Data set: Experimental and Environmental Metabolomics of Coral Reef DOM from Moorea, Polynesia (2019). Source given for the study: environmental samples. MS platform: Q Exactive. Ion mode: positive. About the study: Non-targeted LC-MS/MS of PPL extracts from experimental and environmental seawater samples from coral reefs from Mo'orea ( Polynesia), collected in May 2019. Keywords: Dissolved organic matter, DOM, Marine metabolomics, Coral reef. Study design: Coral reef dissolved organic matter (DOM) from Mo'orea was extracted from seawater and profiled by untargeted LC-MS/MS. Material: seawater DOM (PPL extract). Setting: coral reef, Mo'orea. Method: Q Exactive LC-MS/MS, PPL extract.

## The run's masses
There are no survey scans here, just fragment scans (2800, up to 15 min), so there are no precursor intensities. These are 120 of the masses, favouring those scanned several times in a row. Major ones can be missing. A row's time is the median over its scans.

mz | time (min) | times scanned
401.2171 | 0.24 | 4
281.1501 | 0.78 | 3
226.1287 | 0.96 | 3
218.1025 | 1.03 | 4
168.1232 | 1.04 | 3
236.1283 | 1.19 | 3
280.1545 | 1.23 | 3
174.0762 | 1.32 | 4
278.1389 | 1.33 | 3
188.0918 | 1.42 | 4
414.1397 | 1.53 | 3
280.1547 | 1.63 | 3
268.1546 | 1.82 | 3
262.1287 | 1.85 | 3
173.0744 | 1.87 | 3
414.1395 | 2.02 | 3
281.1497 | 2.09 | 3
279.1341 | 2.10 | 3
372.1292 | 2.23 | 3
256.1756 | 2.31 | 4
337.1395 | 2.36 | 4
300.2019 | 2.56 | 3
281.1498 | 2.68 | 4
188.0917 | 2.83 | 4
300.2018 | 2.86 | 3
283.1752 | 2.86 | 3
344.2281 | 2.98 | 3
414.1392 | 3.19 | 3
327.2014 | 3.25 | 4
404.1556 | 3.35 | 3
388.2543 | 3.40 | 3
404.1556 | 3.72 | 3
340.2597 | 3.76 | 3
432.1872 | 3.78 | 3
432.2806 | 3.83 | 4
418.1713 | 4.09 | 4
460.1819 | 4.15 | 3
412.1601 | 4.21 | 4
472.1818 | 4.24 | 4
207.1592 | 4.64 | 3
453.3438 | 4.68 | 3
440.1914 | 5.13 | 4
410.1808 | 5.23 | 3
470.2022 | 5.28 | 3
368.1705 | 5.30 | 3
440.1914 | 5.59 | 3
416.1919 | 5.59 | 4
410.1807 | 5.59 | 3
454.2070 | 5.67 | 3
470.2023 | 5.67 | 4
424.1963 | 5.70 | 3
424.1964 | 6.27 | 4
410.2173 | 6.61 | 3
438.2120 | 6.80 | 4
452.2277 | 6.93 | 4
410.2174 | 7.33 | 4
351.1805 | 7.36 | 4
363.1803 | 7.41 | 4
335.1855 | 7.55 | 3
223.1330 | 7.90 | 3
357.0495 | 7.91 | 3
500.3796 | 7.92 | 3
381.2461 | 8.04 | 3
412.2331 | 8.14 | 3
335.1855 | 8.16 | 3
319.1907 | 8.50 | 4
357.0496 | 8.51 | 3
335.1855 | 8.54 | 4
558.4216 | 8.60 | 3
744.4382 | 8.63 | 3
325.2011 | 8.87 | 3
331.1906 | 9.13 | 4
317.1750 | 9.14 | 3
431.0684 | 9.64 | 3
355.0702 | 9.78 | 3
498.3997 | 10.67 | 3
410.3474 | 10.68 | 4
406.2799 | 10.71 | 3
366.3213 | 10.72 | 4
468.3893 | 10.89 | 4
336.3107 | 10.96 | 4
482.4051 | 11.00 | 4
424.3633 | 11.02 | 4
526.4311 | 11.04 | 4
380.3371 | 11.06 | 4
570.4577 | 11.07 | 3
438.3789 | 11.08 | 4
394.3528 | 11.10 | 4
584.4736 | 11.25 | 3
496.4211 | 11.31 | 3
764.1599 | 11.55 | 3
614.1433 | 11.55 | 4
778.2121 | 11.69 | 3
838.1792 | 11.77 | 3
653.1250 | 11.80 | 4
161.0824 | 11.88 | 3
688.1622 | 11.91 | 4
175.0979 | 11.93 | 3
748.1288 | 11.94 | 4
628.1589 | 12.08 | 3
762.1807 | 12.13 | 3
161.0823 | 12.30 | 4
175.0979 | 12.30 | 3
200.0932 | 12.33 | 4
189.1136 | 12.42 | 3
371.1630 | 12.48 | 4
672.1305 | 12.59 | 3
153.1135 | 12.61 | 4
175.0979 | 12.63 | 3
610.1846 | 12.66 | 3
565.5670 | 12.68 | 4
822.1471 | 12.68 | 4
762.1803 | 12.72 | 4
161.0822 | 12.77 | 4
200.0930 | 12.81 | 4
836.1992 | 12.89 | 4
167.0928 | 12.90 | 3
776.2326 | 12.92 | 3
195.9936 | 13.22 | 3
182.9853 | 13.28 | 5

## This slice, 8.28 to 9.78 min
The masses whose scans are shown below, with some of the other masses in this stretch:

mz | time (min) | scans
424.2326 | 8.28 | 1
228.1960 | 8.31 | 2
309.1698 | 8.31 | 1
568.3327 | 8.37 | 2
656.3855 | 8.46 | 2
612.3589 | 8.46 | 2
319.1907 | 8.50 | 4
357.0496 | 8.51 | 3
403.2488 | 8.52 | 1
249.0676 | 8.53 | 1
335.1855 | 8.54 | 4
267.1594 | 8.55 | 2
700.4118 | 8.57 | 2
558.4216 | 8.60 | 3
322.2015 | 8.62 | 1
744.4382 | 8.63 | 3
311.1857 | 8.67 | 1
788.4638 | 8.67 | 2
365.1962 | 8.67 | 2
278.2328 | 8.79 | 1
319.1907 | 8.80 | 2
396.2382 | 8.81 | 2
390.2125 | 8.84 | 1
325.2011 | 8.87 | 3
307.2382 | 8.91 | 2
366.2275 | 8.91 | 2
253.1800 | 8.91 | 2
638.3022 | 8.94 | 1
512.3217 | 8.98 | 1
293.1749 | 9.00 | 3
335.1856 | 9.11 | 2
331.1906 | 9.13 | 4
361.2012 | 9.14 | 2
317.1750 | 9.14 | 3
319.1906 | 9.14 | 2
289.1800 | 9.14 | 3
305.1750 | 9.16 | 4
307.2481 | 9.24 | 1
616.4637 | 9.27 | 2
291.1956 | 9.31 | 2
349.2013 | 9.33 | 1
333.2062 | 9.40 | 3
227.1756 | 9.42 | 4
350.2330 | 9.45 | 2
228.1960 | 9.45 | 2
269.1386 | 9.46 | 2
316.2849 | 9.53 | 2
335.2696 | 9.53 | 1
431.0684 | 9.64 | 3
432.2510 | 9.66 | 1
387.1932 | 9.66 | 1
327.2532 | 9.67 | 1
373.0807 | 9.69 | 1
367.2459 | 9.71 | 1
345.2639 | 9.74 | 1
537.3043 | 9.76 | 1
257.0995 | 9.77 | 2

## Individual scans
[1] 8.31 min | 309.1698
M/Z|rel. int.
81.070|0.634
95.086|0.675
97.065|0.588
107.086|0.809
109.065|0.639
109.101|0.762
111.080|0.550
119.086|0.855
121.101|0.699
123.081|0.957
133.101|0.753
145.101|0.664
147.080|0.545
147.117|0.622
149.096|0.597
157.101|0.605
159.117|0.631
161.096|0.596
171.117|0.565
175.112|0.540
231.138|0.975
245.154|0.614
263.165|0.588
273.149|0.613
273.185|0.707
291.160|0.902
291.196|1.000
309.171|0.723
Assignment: Ion formula C17H25O5+; adduct and structure open.
Peak assignments: m/z 81.070 C6H9+ | m/z 95.086 C7H11+ | m/z 97.065 C6H9O+ | m/z 107.086 C8H11+ | m/z 109.065 C7H9O+ | m/z 109.101 C8H13+ | m/z 111.080 C7H11O+ | m/z 119.086 C9H11+ | m/z 121.101 C9H13+ | m/z 123.081 C8H11O+ | m/z 133.101 C10H13+ | m/z 145.101 C11H13+ | m/z 147.080 C10H11O+ | m/z 147.117 C11H15+ | m/z 149.096 C10H13O+ | m/z 157.101 C12H13+ | m/z 159.117 C12H15+ | m/z 161.096 C11H13O+ | m/z 171.117 C13H15+ | m/z 175.112 C12H15O+ | m/z 231.138 C15H19O2+ loss of C2H6O3 | m/z 245.154 C16H21O2+ loss of CH2O2 + H2O | m/z 263.165 C16H23O3+ loss of CH2O2 | m/z 273.149 C17H21O3+ loss of 2 H2O | m/z 291.160 C17H23O4+ loss of H2O | m/z 309.171 C17H25O5+ (precursor)

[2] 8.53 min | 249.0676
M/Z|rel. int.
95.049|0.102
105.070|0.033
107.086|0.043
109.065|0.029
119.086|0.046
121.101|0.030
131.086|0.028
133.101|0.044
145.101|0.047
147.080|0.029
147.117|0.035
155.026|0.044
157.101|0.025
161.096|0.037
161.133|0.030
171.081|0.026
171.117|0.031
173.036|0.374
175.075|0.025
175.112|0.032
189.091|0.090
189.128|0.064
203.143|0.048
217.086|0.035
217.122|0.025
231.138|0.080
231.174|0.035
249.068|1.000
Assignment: Tentative composition C13H14O3P+.
Peak assignments: m/z 105.070 C8H9+ | m/z 107.086 C8H11+ | m/z 119.086 C9H11+ | m/z 131.086 C10H11+ | m/z 133.101 C10H13+ | m/z 145.101 C11H13+ | m/z 157.101 C12H13+ loss of CHO3P | m/z 173.036 C7H10O3P+ loss of C6H4 | m/z 249.068 C13H14O3P+ (precursor)
Candidates for C13H13O3P [M+H]+, with the chance of each: [methyl(phenoxy)phosphoryl]oxybenzene, CP(=O)(Oc1ccccc1)Oc1ccccc1, p=38% | 1-[hexa-1,5-diynoxy(methyl)phosphoryl]oxyhexa-1,5-diyne, C#CCCC#COP(C)(=O)OC#CCCC#C, p=9% | something else, p=53%

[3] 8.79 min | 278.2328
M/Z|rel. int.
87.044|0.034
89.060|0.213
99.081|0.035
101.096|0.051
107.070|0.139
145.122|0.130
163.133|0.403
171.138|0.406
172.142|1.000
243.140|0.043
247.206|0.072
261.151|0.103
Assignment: Ion C14H32NO4+, likely [M+NH4]+ of C14H28O4; structure open. Much of the strong signal is not assigned to this ion.

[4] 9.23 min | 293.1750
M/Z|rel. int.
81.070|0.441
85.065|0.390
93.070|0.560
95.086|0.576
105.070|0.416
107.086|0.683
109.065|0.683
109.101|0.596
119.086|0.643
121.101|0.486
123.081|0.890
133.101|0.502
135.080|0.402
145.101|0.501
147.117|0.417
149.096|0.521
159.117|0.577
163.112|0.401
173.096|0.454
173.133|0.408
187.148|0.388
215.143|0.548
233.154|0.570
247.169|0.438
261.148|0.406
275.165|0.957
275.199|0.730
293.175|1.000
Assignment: Ion formula C17H25O4+; adduct and structure open.
Peak assignments: m/z 81.070 C6H9+ | m/z 85.065 C5H9O+ | m/z 93.070 C7H9+ | m/z 95.086 C7H11+ | m/z 105.070 C8H9+ | m/z 107.086 C8H11+ | m/z 109.065 C7H9O+ | m/z 109.101 C8H13+ | m/z 119.086 C9H11+ | m/z 121.101 C9H13+ | m/z 123.081 C8H11O+ | m/z 133.101 C10H13+ | m/z 135.080 C9H11O+ | m/z 145.101 C11H13+ | m/z 147.117 C11H15+ | m/z 149.096 C10H13O+ | m/z 159.117 C12H15+ | m/z 163.112 C11H15O+ | m/z 173.096 C12H13O+ | m/z 173.133 C13H17+ | m/z 187.148 C14H19+ | m/z 215.143 C15H19O+ loss of C2H6O3 | m/z 233.154 C15H21O2+ loss of C2H4O2 | m/z 247.169 C16H23O2+ loss of CH2O2 | m/z 261.148 C16H21O3+ loss of CH4O | m/z 275.165 C17H23O3+ loss of H2O | m/z 293.175 C17H25O4+ (precursor)

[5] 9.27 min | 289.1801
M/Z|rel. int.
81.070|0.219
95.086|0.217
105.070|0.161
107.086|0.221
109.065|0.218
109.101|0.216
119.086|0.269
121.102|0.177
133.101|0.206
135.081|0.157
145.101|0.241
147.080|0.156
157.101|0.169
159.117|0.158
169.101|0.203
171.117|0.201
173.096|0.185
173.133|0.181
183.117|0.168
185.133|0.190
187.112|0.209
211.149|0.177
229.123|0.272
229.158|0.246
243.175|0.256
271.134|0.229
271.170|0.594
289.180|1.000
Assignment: Ion formula C18H25O3+; adduct and structure open.
Peak assignments: m/z 81.070 C6H9+ | m/z 95.086 C7H11+ | m/z 105.070 C8H9+ | m/z 107.086 C8H11+ | m/z 109.065 C7H9O+ | m/z 109.101 C8H13+ | m/z 119.086 C9H11+ | m/z 121.102 C9H13+ | m/z 133.101 C10H13+ | m/z 135.081 C9H11O+ | m/z 145.101 C11H13+ | m/z 147.080 C10H11O+ | m/z 157.101 C12H13+ | m/z 159.117 C12H15+ | m/z 169.101 C13H13+ | m/z 171.117 C13H15+ | m/z 173.096 C12H13O+ | m/z 173.133 C13H17+ | m/z 183.117 C14H15+ | m/z 185.133 C14H17+ | m/z 187.112 C13H15O+ | m/z 211.149 C16H19+ loss of C2H6O3 | m/z 229.123 C15H17O2+ loss of C3H8O | m/z 229.158 C16H21O+ loss of C2H4O2 | m/z 243.175 C17H23O+ loss of CH2O2 | m/z 271.170 C18H23O2+ loss of H2O | m/z 289.180 C18H25O3+ (precursor)

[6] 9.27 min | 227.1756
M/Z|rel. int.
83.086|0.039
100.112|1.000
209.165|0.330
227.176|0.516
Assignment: Ion formula C12H23N2O2+; adduct and structure open.
Peak assignments: m/z 100.112 C6H14N+ | m/z 209.165 C12H21N2O+ loss of H2O | m/z 227.176 C12H23N2O2+ (precursor)

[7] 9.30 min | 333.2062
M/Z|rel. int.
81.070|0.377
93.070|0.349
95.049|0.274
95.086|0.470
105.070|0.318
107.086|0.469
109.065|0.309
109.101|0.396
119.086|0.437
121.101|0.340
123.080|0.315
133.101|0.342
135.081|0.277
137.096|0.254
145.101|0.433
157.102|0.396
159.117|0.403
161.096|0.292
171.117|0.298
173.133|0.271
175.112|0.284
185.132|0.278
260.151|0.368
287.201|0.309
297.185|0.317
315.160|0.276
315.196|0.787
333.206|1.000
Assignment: Level 3: related to the [M+H-2H2O]+ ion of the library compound, CC1CCC2(CO)C(C(=O)O)=CCCC2C1(C)CCC(CO)CCO, with +O -H2 (+13.9793 Da). 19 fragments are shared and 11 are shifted. That gives C20H29O4+. The formula is firmer than the structure.
Peak assignments: m/z 81.070 C6H9+ | m/z 93.070 C7H9+ | m/z 95.049 C6H7O+ | m/z 95.086 C7H11+ | m/z 105.070 C8H9+ | m/z 107.086 C8H11+ | m/z 109.065 C7H9O+ | m/z 109.101 C8H13+ | m/z 119.086 C9H11+ | m/z 121.101 C9H13+ | m/z 123.080 C8H11O+ | m/z 133.101 C10H13+ | m/z 135.081 C9H11O+ | m/z 137.096 C9H13O+ | m/z 145.101 C11H13+ | m/z 157.102 C12H13+ | m/z 159.117 C12H15+ | m/z 161.096 C11H13O+ | m/z 171.117 C13H15+ | m/z 173.133 C13H17+ | m/z 175.112 C12H15O+ | m/z 185.132 C14H17+ | m/z 287.201 C19H27O2+ loss of CH2O2 | m/z 297.185 C20H25O2+ loss of 2 H2O | m/z 315.196 C20H27O3+ loss of H2O | m/z 333.206 C20H29O4+ (precursor)

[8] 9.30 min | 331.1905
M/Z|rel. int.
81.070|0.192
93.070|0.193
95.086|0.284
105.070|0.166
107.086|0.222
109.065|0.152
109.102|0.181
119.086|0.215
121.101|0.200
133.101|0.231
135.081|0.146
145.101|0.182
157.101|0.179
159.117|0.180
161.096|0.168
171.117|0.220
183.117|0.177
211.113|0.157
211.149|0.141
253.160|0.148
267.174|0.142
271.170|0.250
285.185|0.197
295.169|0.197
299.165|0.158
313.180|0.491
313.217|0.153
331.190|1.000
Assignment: Ion formula C20H27O4+; adduct and structure open.
Peak assignments: m/z 81.070 C6H9+ | m/z 93.070 C7H9+ | m/z 95.086 C7H11+ | m/z 105.070 C8H9+ | m/z 107.086 C8H11+ | m/z 109.065 C7H9O+ | m/z 109.102 C8H13+ | m/z 119.086 C9H11+ | m/z 121.101 C9H13+ | m/z 133.101 C10H13+ | m/z 135.081 C9H11O+ | m/z 145.101 C11H13+ | m/z 157.101 C12H13+ | m/z 159.117 C12H15+ | m/z 161.096 C11H13O+ | m/z 171.117 C13H15+ | m/z 183.117 C14H15+ | m/z 211.149 C16H19+ | m/z 267.174 C19H23O+ loss of CH2O2 + H2O | m/z 271.170 C18H23O2+ loss of C2H4O2 | m/z 285.185 C19H25O2+ loss of CH2O2 | m/z 295.169 C20H23O2+ loss of 2 H2O | m/z 299.165 C19H23O3+ loss of CH4O | m/z 313.180 C20H25O3+ loss of H2O | m/z 331.190 C20H27O4+ (precursor)

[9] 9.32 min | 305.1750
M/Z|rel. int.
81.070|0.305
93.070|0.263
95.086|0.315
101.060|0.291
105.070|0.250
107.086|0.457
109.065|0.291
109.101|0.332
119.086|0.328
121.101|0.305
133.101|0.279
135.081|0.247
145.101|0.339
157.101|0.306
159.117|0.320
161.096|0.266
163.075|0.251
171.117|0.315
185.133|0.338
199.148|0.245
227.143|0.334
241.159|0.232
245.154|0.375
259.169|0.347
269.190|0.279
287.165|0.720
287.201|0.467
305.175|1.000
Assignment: Ion formula C18H25O4+; adduct and structure open.
Peak assignments: m/z 81.070 C6H9+ | m/z 93.070 C7H9+ | m/z 95.086 C7H11+ | m/z 101.060 C5H9O2+ | m/z 105.070 C8H9+ | m/z 107.086 C8H11+ | m/z 109.065 C7H9O+ | m/z 109.101 C8H13+ | m/z 119.086 C9H11+ | m/z 121.101 C9H13+ | m/z 133.101 C10H13+ | m/z 135.081 C9H11O+ | m/z 145.101 C11H13+ | m/z 157.101 C12H13+ | m/z 159.117 C12H15+ | m/z 161.096 C11H13O+ | m/z 163.075 C10H11O2+ | m/z 171.117 C13H15+ | m/z 185.133 C14H17+ | m/z 199.148 C15H19+ | m/z 227.143 C16H19O+ loss of C2H6O3 | m/z 241.159 C17H21O+ loss of CH2O2 + H2O | m/z 245.154 C16H21O2+ loss of C2H4O2 | m/z 259.169 C17H23O2+ loss of CH2O2 | m/z 287.165 C18H23O3+ loss of H2O | m/z 305.175 C18H25O4+ (precursor)

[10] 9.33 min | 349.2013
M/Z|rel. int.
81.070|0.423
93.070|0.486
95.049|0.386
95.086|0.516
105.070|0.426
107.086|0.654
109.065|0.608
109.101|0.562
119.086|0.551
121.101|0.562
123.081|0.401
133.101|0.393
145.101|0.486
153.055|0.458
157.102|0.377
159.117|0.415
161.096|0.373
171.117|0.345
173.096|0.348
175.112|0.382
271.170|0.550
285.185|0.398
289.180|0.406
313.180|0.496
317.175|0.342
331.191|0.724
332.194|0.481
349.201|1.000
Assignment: Ion formula C20H29O5+; adduct and structure open.
Peak assignments: m/z 81.070 C6H9+ | m/z 93.070 C7H9+ | m/z 95.049 C6H7O+ | m/z 95.086 C7H11+ | m/z 105.070 C8H9+ | m/z 107.086 C8H11+ | m/z 109.065 C7H9O+ | m/z 109.101 C8H13+ | m/z 119.086 C9H11+ | m/z 121.101 C9H13+ | m/z 123.081 C8H11O+ | m/z 133.101 C10H13+ | m/z 145.101 C11H13+ | m/z 153.055 C8H9O3+ | m/z 157.102 C12H13+ | m/z 159.117 C12H15+ | m/z 161.096 C11H13O+ | m/z 171.117 C13H15+ | m/z 173.096 C12H13O+ | m/z 175.112 C12H15O+ | m/z 271.170 C18H23O2+ loss of C2H6O3 | m/z 285.185 C19H25O2+ loss of CH2O2 + H2O | m/z 289.180 C18H25O3+ loss of C2H4O2 | m/z 313.180 C20H25O3+ loss of 2 H2O | m/z 317.175 C19H25O4+ loss of CH4O | m/z 331.191 C20H27O4+ loss of H2O | m/z 349.201 C20H29O5+ (precursor)

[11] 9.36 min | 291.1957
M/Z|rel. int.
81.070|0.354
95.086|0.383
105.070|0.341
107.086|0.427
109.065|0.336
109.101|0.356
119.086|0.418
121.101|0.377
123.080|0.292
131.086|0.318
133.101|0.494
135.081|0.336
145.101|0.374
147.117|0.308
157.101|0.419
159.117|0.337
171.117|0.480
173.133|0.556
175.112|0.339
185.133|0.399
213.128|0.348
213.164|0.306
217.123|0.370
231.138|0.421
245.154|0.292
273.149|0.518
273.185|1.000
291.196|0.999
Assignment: Ion formula C18H27O3+; adduct and structure open.
Peak assignments: m/z 81.070 C6H9+ | m/z 95.086 C7H11+ | m/z 105.070 C8H9+ | m/z 107.086 C8H11+ | m/z 109.065 C7H9O+ | m/z 109.101 C8H13+ | m/z 119.086 C9H11+ | m/z 121.101 C9H13+ | m/z 123.080 C8H11O+ | m/z 131.086 C10H11+ | m/z 133.101 C10H13+ | m/z 135.081 C9H11O+ | m/z 145.101 C11H13+ | m/z 147.117 C11H15+ | m/z 157.101 C12H13+ | m/z 159.117 C12H15+ | m/z 171.117 C13H15+ | m/z 173.133 C13H17+ | m/z 175.112 C12H15O+ | m/z 185.133 C14H17+ | m/z 213.128 C15H17O+ | m/z 213.164 C16H21+ loss of C2H6O3 | m/z 217.123 C14H17O2+ loss of C4H10O | m/z 231.138 C15H19O2+ loss of C3H8O | m/z 245.154 C16H21O2+ loss of C2H6O | m/z 273.185 C18H25O2+ loss of H2O | m/z 291.196 C18H27O3+ (precursor)

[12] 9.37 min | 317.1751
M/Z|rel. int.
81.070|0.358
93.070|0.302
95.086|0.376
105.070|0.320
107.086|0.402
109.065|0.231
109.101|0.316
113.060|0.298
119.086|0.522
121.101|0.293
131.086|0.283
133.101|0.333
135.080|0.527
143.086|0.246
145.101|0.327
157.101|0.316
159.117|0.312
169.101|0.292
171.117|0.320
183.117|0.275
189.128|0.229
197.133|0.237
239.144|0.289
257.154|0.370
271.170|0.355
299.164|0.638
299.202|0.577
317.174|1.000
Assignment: Ion formula C19H25O4+; adduct and structure open.
Peak assignments: m/z 81.070 C6H9+ | m/z 93.070 C7H9+ | m/z 95.086 C7H11+ | m/z 105.070 C8H9+ | m/z 107.086 C8H11+ | m/z 109.065 C7H9O+ | m/z 109.101 C8H13+ | m/z 113.060 C6H9O2+ | m/z 119.086 C9H11+ | m/z 121.101 C9H13+ | m/z 131.086 C10H11+ | m/z 133.101 C10H13+ | m/z 135.080 C9H11O+ | m/z 143.086 C11H11+ | m/z 145.101 C11H13+ | m/z 157.101 C12H13+ | m/z 159.117 C12H15+ | m/z 169.101 C13H13+ | m/z 171.117 C13H15+ | m/z 183.117 C14H15+ | m/z 189.128 C13H17O+ | m/z 197.133 C15H17+ | m/z 239.144 C17H19O+ loss of C2H6O3 | m/z 257.154 C17H21O2+ loss of C2H4O2 | m/z 271.170 C18H23O2+ loss of CH2O2 | m/z 299.164 C19H23O3+ loss of H2O | m/z 317.174 C19H25O4+ (precursor)

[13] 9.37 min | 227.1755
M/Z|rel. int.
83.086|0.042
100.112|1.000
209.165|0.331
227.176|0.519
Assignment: Ion formula C12H23N2O2+; adduct and structure open.
Peak assignments: m/z 83.086 C6H11+ | m/z 100.112 C6H14N+ | m/z 209.165 C12H21N2O+ loss of H2O | m/z 227.176 C12H23N2O2+ (precursor)

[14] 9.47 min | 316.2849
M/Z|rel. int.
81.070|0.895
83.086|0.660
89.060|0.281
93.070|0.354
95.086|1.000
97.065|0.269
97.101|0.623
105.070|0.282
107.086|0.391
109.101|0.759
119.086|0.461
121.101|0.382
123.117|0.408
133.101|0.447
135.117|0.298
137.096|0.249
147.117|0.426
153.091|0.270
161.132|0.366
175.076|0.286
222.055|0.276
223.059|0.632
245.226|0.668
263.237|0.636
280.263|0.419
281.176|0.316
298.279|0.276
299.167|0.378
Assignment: Ion formula C18H38NO3+; adduct and structure open.
Peak assignments: m/z 81.070 C6H9+ | m/z 83.086 C6H11+ | m/z 93.070 C7H9+ | m/z 95.086 C7H11+ | m/z 97.065 C6H9O+ | m/z 97.101 C7H13+ | m/z 105.070 C8H9+ | m/z 107.086 C8H11+ | m/z 109.101 C8H13+ | m/z 119.086 C9H11+ | m/z 121.101 C9H13+ | m/z 123.117 C9H15+ | m/z 133.101 C10H13+ | m/z 135.117 C10H15+ | m/z 137.096 C9H13O+ | m/z 147.117 C11H15+ | m/z 153.091 C9H13O2+ | m/z 161.132 C12H17+ | m/z 245.226 C18H29+ | m/z 263.237 C18H31O+ loss of 2 H2O + NH3 | m/z 280.263 C18H34NO+ loss of 2 H2O

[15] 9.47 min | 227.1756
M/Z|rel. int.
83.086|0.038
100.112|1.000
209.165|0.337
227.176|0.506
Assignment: Ion formula C12H23N2O2+; adduct and structure open.
Peak assignments: m/z 100.112 C6H14N+ | m/z 209.165 C12H21N2O+ loss of H2O | m/z 227.176 C12H23N2O2+ (precursor)

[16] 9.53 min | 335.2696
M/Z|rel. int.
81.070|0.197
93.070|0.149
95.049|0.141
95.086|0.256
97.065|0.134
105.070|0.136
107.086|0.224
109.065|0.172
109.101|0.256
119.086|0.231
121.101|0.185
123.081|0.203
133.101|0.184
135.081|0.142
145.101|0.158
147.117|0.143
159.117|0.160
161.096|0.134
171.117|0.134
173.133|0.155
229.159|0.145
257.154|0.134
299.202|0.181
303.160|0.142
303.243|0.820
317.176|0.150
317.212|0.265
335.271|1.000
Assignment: Tentative composition C20H35N2O2+.
Peak assignments: m/z 81.070 C6H9+ | m/z 93.070 C7H9+ | m/z 95.049 C6H7O+ | m/z 95.086 C7H11+ | m/z 97.065 C6H9O+ | m/z 105.070 C8H9+ | m/z 107.086 C8H11+ | m/z 109.065 C7H9O+ | m/z 109.101 C8H13+ | m/z 119.086 C9H11+ | m/z 121.101 C9H13+ | m/z 123.081 C8H11O+ | m/z 133.101 C10H13+ | m/z 135.081 C9H11O+ | m/z 145.101 C11H13+ | m/z 147.117 C11H15+ | m/z 159.117 C12H15+ | m/z 161.096 C11H13O+ | m/z 171.117 C13H15+ | m/z 173.133 C13H17+ | m/z 303.243 C19H31N2O+ loss of CH4O | m/z 335.271 C20H35N2O2+ (precursor)

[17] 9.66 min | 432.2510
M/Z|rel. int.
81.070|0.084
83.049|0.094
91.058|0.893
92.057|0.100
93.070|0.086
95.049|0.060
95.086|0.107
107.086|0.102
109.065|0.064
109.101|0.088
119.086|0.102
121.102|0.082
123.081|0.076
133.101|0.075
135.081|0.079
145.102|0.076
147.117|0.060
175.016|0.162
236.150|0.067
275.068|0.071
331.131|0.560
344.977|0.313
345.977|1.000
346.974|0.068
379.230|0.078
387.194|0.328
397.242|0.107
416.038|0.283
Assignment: Neutral losses: C2H7N to 387.194. Low-mass fragments fit 147.117 C11H15+, 145.102 C11H13+, 135.081 C9H11O+, 133.101 C10H13+, 123.081 C8H11O+, 121.102 C9H13+, 119.086 C9H11+, 109.101 C8H13+, 109.065 C7H9O+, 107.086 C8H11+, 95.086 C7H11+, 95.049 C6H7O+, 93.070 C7H9+, 83.049 C5H7O+, 81.070 C6H9+.

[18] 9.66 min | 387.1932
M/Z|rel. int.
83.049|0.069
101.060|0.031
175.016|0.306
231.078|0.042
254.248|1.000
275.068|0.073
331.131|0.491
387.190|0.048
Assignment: Ion C21H27N2O5+, likely [M+H]+ of C21H26N2O5; structure open. Much of the strong signal is not assigned to this ion.

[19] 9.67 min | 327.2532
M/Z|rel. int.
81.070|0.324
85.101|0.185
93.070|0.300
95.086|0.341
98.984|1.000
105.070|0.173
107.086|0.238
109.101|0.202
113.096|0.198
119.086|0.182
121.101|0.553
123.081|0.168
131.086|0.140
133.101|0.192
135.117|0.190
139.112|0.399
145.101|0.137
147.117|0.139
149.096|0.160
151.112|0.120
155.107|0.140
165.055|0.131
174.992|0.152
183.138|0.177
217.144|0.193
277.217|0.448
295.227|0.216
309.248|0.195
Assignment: Ion C19H35O4+, likely [M+H]+ of C19H34O4; structure open.
Peak assignments: m/z 81.070 C6H9+ | m/z 85.101 C6H13+ | m/z 93.070 C7H9+ | m/z 95.086 C7H11+ | m/z 105.070 C8H9+ | m/z 107.086 C8H11+ | m/z 109.101 C8H13+ | m/z 113.096 C7H13O+ | m/z 119.086 C9H11+ | m/z 121.101 C9H13+ | m/z 123.081 C8H11O+ | m/z 131.086 C10H11+ | m/z 133.101 C10H13+ | m/z 135.117 C10H15+ | m/z 139.112 C9H15O+ | m/z 145.101 C11H13+ | m/z 147.117 C11H15+ | m/z 149.096 C10H13O+ | m/z 151.112 C10H15O+ | m/z 155.107 C9H15O2+ | m/z 183.138 C11H19O2+ | m/z 217.144 C11H21O4+ | m/z 277.217 C18H29O2+ | m/z 295.227 C18H31O3+ loss of CH4O

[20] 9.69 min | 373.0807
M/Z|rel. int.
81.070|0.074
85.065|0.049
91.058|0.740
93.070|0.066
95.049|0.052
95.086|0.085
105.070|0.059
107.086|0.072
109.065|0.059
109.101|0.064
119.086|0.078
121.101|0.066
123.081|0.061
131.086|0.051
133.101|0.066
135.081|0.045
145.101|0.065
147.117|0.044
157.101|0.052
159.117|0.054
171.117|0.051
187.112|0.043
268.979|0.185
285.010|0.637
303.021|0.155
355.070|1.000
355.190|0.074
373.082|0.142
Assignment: Reads as siloxane background ion.

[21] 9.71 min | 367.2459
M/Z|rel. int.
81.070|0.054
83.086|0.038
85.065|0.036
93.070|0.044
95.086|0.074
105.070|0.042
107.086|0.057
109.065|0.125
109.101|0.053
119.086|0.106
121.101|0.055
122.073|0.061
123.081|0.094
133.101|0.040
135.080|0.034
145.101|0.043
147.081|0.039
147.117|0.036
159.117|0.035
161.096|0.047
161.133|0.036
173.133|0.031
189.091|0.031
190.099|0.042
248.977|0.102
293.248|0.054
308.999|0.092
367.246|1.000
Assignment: Ion C19H36NaO5+, likely [M+Na]+ of C19H36O5; structure open. Another ion of the same compound would help confirm this.
Peak assignments: m/z 81.070 C6H9+ | m/z 83.086 C6H11+ | m/z 85.065 C5H9O+ | m/z 93.070 C7H9+ | m/z 95.086 C7H11+ | m/z 105.070 C8H9+ | m/z 107.086 C8H11+ | m/z 109.065 C7H9O+ | m/z 109.101 C8H13+ | m/z 119.086 C9H11+ | m/z 121.101 C9H13+ | m/z 122.073 C8H10O+• | m/z 123.081 C8H11O+ | m/z 133.101 C10H13+ | m/z 135.080 C9H11O+ | m/z 145.101 C11H13+ | m/z 147.081 C10H11O+ | m/z 147.117 C11H15+ | m/z 159.117 C12H15+ | m/z 161.096 C11H13O+ | m/z 161.133 C12H17+ | m/z 173.133 C13H17+ | m/z 293.248 C19H33O2+ | m/z 367.246 C19H36NaO5+ (precursor)

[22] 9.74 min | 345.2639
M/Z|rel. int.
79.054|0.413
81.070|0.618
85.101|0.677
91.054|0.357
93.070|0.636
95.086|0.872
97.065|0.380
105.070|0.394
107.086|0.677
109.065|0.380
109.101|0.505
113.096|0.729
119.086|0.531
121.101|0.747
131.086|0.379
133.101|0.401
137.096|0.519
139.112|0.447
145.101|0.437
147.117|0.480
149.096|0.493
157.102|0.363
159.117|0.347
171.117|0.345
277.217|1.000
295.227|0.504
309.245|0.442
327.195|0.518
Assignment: Elutes with scan 21, and together they fit one molecule, C19H36O5, as [M+Na]+ there and [M+H]+ here. Tentatively the lipid FA 18:1;O3 methyl ester (C19H36O5, [M+H]+).
Peak assignments: m/z 79.054 C6H7+ | m/z 81.070 C6H9+ | m/z 85.101 C6H13+ | m/z 91.054 C7H7+ | m/z 93.070 C7H9+ | m/z 95.086 C7H11+ | m/z 97.065 C6H9O+ | m/z 105.070 C8H9+ | m/z 107.086 C8H11+ | m/z 109.065 C7H9O+ | m/z 109.101 C8H13+ | m/z 113.096 C7H13O+ | m/z 119.086 C9H11+ | m/z 121.101 C9H13+ | m/z 131.086 C10H11+ | m/z 133.101 C10H13+ | m/z 137.096 C9H13O+ | m/z 139.112 C9H15O+ | m/z 145.101 C11H13+ | m/z 147.117 C11H15+ | m/z 149.096 C10H13O+ | m/z 157.102 C12H13+ | m/z 159.117 C12H15+ | m/z 171.117 C13H15+ | m/z 277.217 C18H29O2+ | m/z 295.227 C18H31O3+

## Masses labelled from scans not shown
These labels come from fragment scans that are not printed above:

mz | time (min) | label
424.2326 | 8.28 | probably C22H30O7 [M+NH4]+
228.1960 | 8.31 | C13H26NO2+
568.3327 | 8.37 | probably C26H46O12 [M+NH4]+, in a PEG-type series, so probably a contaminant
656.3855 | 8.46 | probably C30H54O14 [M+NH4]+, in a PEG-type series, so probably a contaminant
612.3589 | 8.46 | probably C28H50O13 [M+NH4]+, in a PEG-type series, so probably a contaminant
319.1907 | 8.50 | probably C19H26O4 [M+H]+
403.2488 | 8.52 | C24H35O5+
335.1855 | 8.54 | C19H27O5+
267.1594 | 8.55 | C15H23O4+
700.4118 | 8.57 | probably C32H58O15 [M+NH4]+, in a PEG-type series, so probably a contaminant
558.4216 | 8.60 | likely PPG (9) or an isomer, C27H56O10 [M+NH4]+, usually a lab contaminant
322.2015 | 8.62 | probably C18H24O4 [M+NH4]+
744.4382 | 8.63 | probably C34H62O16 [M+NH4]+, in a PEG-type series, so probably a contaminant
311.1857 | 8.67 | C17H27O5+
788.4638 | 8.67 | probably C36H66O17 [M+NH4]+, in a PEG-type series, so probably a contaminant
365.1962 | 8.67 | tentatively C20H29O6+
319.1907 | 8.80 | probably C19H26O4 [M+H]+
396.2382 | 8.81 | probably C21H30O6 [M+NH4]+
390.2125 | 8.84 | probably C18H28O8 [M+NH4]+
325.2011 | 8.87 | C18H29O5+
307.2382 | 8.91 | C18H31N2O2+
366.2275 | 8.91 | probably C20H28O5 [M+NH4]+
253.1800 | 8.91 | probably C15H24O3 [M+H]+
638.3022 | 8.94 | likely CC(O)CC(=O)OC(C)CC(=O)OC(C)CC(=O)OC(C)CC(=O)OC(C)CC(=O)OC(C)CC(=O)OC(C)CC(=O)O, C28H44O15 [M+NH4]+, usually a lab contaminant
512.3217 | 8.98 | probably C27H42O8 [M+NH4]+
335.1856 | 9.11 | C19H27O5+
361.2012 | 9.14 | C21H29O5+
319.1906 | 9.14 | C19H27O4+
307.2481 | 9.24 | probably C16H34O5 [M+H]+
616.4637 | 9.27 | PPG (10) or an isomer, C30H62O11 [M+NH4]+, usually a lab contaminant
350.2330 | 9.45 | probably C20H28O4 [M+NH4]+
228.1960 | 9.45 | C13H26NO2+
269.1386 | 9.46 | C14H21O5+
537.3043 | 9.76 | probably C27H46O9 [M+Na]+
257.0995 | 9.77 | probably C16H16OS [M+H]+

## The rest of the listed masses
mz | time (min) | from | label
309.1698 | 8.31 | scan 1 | C17H25O5+
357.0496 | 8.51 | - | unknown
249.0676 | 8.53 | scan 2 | tentatively C13H14O3P+
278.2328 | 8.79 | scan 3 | probably C14H28O4 [M+NH4]+ (the spectrum may be mixed)
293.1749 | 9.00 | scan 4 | C17H25O4+
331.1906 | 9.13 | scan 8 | C20H27O4+
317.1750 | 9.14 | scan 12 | C19H25O4+
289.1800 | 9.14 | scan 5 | C18H25O3+
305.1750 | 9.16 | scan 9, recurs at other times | C18H25O4+ (perhaps background, or a peak's tail)
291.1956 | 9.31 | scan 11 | C18H27O3+
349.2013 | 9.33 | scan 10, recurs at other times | C20H29O5+ (perhaps background, or a peak's tail)
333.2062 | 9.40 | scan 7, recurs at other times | C20H29O4+ (perhaps background, or a peak's tail)
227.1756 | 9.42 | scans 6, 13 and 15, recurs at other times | C12H23N2O2+ (perhaps background, or a peak's tail)
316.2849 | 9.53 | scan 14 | C18H38NO3+
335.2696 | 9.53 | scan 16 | tentatively C20H35N2O2+
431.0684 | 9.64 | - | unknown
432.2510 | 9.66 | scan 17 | unknown
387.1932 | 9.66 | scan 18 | probably C21H26N2O5 [M+H]+ (the spectrum may be mixed)
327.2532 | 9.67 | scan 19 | probably C19H34O4 [M+H]+
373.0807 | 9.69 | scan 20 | probably a siloxane background ion
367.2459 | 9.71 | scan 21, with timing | probably [M+Na]+ of the molecule that gives 345.2639 (tentatively FA 18:1;O3 methyl ester)
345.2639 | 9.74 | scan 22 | tentatively FA 18:1;O3 methyl ester, C19H36O5 [M+H]+

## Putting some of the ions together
- At 9.74 min, 2 masses probably come from one molecule, tentatively FA 18:1;O3 methyl ester (C19H36O5): 345.2639 [M+H]+ and 367.2459 [M+Na]+.